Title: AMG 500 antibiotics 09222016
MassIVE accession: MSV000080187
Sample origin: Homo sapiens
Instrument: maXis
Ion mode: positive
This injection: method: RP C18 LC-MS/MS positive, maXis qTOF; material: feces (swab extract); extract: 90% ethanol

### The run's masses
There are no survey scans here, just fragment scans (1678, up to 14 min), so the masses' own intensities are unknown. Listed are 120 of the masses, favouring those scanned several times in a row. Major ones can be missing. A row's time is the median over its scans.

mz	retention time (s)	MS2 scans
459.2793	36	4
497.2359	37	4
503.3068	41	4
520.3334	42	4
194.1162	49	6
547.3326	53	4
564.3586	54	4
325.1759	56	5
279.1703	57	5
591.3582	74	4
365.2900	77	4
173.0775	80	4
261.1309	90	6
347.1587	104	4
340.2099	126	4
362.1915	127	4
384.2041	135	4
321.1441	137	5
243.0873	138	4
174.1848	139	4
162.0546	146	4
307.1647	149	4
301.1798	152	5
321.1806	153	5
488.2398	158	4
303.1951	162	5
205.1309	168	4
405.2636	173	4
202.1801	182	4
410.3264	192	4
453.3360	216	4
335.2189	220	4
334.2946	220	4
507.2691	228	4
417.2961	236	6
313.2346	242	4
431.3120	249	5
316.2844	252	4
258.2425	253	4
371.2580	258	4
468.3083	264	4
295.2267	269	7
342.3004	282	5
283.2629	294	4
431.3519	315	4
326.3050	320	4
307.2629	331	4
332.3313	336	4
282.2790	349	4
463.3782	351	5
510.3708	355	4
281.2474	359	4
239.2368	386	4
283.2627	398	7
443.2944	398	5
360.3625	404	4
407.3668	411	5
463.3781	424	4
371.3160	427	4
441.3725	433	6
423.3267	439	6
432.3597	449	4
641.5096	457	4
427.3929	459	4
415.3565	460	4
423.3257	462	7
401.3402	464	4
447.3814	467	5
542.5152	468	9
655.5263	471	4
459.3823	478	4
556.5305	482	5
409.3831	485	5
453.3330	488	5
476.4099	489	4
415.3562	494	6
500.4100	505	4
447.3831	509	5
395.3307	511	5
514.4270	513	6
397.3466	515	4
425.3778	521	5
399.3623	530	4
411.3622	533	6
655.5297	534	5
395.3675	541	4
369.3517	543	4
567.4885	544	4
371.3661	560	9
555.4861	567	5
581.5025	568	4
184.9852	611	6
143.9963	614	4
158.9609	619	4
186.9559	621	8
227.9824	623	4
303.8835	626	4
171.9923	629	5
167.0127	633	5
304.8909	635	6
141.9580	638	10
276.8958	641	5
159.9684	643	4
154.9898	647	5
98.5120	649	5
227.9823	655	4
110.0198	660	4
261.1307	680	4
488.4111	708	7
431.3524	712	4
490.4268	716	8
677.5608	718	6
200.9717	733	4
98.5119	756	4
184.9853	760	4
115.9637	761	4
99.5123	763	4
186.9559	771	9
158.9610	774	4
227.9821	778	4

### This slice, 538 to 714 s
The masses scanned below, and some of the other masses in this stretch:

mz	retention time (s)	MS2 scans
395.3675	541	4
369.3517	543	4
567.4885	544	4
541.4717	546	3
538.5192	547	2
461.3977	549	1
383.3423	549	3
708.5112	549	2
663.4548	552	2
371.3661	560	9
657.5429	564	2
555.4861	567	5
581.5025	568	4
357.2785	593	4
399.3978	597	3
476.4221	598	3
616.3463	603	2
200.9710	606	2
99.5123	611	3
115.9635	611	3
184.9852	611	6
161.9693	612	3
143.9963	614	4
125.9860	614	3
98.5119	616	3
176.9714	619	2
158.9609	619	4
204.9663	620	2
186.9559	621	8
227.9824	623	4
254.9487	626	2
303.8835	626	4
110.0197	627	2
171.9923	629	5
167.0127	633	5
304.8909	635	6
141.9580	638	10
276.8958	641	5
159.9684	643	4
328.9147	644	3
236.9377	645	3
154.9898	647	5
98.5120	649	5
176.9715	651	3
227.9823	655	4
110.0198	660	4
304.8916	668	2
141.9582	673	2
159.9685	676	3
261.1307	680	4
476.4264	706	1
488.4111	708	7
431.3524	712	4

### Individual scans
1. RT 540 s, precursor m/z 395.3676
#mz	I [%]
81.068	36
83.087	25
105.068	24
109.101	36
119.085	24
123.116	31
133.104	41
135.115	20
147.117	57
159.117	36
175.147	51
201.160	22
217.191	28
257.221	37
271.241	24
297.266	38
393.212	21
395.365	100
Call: Fragment formulas: 175.147 C13H19+, 147.117 C11H15+. Ion formula probably C29H47+. Some main peaks are unassigned, so the spectrum may be mixed.

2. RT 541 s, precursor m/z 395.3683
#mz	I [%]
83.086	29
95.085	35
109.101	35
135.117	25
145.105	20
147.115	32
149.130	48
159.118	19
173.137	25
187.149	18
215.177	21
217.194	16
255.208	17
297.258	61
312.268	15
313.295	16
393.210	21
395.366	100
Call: Ion formula probably C29H47+. This scan alone may not settle the call.

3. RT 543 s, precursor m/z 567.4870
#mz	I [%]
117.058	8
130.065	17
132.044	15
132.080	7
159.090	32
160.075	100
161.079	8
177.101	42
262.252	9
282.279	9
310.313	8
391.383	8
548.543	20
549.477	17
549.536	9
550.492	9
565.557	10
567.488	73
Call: Fragments: 177.101 C10H13N2O+, 160.075 C10H10NO+. The ion is C37H63N2O2+. Estimated probability 0.98. Likely class: Indoles and derivatives.

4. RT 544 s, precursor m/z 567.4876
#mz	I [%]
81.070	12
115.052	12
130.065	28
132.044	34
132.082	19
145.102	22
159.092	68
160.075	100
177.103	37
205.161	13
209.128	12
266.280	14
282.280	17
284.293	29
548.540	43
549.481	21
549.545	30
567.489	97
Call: Fragment formulas: 284.293 C18H38NO+, 160.075 C10H10NO+, 159.092 C10H11N2+, 132.044 C8H6NO+. The ion is C37H63N2O2+. Estimated probability 0.97. Likely class: Indoles and derivatives.

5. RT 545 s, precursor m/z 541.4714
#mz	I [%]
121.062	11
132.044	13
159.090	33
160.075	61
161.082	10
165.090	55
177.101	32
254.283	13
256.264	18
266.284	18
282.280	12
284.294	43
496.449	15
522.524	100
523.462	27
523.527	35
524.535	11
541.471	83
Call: Precursor loses CH3NO to 496.449. Fragments: 284.294 C18H38NO+, 165.090 C10H13O2+, 160.075 C10H10NO+, 159.090 C10H11N2+. The ion is C35H61N2O2+. Estimated probability 1.00. Likely class: Indoles and derivatives.

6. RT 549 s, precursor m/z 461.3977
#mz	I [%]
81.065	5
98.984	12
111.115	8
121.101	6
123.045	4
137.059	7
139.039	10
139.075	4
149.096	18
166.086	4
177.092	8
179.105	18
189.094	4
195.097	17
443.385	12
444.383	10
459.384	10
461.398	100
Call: Precursor loses H2O to 443.385. Assigned ions: 443.385 C30H51O2+, 179.105 C11H15O2+, 149.096 C10H13O+, 139.039 C7H7O3+, 137.059 C8H9O2+, 121.101 C9H13+. The ion is C30H53O3+.

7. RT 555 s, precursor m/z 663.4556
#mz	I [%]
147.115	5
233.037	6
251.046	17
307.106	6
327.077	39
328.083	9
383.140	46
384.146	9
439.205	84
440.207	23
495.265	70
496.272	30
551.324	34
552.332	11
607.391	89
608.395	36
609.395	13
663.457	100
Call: Assigned product ions: 607.391 C38H56O4P+, 495.265 C30H40O4P+, 383.140 C22H24O4P+, 327.077 C18H16O4P+. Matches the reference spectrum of Tris(2,4-di-tert-butylphenyl)phosphate. Formula C42H63O4P, ion [M+H]+, structure CC(C)(C)c1ccc(OP(=O)(Oc2ccc(C(C)(C)C)cc2C(C)(C)C)Oc2ccc(C(C)(C)C)cc2C(C)(C)C)c(C(C)(C)C)c1. Class: Organic acids and derivatives / Organic phosphoric acids and derivatives.

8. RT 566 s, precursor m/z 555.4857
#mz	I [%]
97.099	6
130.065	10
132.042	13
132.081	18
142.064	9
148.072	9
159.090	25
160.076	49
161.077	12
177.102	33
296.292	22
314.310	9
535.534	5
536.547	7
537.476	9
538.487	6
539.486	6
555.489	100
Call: Ion C36H63N2O2+, likely [M+H]+ of C36H62N2O2; structure open.

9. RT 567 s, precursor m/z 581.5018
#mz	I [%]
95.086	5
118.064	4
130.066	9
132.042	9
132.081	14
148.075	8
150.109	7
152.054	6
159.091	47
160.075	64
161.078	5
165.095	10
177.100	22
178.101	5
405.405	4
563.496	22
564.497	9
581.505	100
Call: Fragments with one fitting formula: 159.091 C10H11N2+, 118.064 C8H8N+.

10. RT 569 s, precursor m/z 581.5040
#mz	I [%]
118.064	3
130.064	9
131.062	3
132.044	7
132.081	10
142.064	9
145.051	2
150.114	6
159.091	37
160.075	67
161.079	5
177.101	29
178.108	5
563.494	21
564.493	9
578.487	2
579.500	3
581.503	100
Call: Peaks explained: 563.494 C38H63N2O+, 177.101 C10H13N2O+, 160.075 C10H10NO+, 159.091 C10H11N2+. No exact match. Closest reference: FA 26:1 amide of serotonin ([M+H]+ 553.4728), shifted by +28.0313 (+C2H4). Formula C38H64N2O2, [M+H]+. Suggests C2H4 more (chain two carbons longer, or two methyls). The formula is firmer than the structure.

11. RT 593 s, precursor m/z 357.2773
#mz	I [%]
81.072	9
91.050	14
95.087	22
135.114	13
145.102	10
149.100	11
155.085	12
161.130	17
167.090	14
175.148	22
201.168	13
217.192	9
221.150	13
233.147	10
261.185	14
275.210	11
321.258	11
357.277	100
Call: Fragment formulas: 261.185 C17H25O2+, 175.148 C13H19+, 155.085 C12H11+. Ion formula probably C24H37O2+.

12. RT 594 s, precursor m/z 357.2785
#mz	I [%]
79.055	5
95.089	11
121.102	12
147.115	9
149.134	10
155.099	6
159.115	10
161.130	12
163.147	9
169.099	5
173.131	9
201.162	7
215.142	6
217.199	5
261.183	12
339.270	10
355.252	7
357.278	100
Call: Assigned product ions: 173.131 C13H17+, 163.147 C12H19+. The ion is C24H37O2+.

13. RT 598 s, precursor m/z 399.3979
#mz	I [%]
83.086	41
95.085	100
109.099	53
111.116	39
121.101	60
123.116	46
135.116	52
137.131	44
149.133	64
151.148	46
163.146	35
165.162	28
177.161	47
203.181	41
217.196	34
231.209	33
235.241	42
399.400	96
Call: Fragments with one fitting formula: 151.148 C11H19+, 135.116 C10H15+, 123.116 C9H15+, 121.101 C9H13+, 95.085 C7H11+.

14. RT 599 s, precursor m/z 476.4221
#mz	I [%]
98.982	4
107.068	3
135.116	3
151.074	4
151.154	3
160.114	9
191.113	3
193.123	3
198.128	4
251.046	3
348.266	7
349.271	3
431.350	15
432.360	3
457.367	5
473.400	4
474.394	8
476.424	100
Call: Fragments with one fitting formula: 135.116 C10H15+.

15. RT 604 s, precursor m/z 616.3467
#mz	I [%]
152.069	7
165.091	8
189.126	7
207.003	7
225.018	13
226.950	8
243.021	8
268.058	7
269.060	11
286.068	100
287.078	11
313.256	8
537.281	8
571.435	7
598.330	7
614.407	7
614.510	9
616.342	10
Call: Ion C27H55NO12P+, likely [M+H]+ of C27H54NO12P; structure open. This scan alone may not settle the call. Estimated probability 0.74.

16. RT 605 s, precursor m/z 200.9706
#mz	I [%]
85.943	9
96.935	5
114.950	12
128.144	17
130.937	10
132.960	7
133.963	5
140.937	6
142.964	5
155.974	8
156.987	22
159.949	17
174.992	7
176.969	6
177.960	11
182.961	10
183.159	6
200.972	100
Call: Reads as inorganic or metal-containing ion. Estimated probability 0.65.

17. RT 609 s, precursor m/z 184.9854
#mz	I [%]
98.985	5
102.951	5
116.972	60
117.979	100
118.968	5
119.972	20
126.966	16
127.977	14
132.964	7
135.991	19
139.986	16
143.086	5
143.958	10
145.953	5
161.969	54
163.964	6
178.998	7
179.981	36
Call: Reads as inorganic or metal-containing ion. Estimated probability 0.80.

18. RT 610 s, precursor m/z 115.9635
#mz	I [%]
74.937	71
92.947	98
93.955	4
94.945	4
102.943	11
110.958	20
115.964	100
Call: Reads as inorganic or metal-containing ion. Estimated probability 0.80.

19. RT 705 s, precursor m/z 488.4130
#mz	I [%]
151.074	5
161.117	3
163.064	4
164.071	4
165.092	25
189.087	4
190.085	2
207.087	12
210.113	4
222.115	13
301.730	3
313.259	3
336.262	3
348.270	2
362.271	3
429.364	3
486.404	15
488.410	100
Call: Fragments with one fitting formula: 161.117 C8H17O3+.

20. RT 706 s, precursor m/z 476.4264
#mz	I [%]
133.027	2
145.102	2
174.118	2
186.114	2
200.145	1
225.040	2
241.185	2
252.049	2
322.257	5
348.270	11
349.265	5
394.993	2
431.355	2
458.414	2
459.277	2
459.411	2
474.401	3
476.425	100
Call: Precursor loses H2O to 458.414.

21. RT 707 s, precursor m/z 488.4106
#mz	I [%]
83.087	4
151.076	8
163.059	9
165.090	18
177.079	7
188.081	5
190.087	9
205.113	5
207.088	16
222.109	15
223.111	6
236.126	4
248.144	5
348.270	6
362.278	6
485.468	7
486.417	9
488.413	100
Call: Unassigned.

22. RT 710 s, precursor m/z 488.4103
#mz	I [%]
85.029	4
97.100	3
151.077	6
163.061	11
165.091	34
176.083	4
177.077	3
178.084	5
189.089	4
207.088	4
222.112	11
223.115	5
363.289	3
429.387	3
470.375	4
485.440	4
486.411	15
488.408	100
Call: Fragments: 222.112 C12H16NO3+, 165.091 C10H13O2+, 85.029 C4H5O2+. Ion formula probably C31H54NO3+. Estimated probability 0.58.
Structure candidates for C31H53NO3 [M+H]+, most likely first: CNC(=O)Oc1c(C)c(C)c2c(c1C)CCC(C)(CCCC(C)CCCC(C)CCCC(C)C)O2: 0.09; Cc1c(C)c2c(c(C)c1OC(=O)CN)CCC(C)(CCCC(C)CCCC(C)CCCC(C)C)O2: 0.07; CC(=O)NOc1c(C)c(C)c2c(c1C)CCC(C)(CCCC(C)CCCC(C)CCCC(C)C)O2: 0.03; none of these: 0.81

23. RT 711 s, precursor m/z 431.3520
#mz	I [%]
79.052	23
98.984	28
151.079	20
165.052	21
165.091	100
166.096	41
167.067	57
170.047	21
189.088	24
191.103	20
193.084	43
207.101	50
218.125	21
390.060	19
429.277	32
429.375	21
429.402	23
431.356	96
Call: Fragments with one fitting formula: 165.091 C10H13O2+.

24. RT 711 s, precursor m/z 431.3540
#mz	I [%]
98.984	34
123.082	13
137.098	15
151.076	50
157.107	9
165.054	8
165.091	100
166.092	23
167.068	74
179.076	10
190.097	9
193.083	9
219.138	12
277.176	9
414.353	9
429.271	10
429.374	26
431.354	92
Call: Fragments with one fitting formula: 157.107 C6H13N4O+.

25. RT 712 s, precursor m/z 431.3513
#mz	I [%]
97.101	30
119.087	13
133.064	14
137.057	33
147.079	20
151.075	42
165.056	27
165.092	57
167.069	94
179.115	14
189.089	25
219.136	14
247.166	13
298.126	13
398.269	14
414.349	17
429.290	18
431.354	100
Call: Fragments with one fitting formula: 151.075 C9H11O2+, 97.101 C7H13+.

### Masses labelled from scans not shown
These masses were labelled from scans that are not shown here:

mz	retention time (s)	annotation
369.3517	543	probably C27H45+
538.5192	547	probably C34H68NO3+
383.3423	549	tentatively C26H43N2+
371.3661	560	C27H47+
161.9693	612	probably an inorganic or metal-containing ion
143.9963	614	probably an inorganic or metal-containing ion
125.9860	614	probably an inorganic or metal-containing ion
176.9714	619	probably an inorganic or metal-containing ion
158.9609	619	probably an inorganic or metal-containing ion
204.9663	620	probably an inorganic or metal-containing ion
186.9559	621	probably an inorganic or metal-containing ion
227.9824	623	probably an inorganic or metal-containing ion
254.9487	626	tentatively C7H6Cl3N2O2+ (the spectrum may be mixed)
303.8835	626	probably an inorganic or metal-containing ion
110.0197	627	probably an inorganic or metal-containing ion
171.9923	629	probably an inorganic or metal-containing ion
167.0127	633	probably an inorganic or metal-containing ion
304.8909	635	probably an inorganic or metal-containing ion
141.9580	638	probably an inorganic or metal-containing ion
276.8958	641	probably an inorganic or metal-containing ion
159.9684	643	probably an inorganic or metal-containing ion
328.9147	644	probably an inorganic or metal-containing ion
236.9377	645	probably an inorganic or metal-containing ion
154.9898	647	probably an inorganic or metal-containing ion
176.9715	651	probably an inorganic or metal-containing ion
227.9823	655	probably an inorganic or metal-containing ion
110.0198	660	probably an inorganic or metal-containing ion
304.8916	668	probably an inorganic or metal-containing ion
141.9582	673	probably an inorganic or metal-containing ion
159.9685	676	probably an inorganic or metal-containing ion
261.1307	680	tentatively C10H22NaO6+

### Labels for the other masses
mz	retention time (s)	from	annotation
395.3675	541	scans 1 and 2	tentatively C29H47+ (the spectrum may be mixed)
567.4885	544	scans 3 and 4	C37H63N2O2+
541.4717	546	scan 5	C35H61N2O2+
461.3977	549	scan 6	probably C30H53O3+
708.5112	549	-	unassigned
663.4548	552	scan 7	putatively Tris(2,4-di-tert-butylphenyl)phosphate, C42H63O4P [M+H]+, usually a lab contaminant
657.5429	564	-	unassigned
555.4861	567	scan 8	probably C36H62N2O2 [M+H]+
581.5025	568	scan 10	probably C38H64N2O2 [M+H]+
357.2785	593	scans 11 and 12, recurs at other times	tentatively C24H37O2+ (perhaps background, or a peak's tail)
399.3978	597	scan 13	unassigned
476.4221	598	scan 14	unassigned
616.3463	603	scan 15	probably C27H54NO12P [M+H]+
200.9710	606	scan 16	probably an inorganic or metal-containing ion
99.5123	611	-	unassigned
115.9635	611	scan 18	probably an inorganic or metal-containing ion
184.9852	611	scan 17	probably an inorganic or metal-containing ion
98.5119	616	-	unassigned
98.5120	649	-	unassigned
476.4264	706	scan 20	unassigned
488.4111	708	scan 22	tentatively C31H54NO3+
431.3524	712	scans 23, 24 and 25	unassigned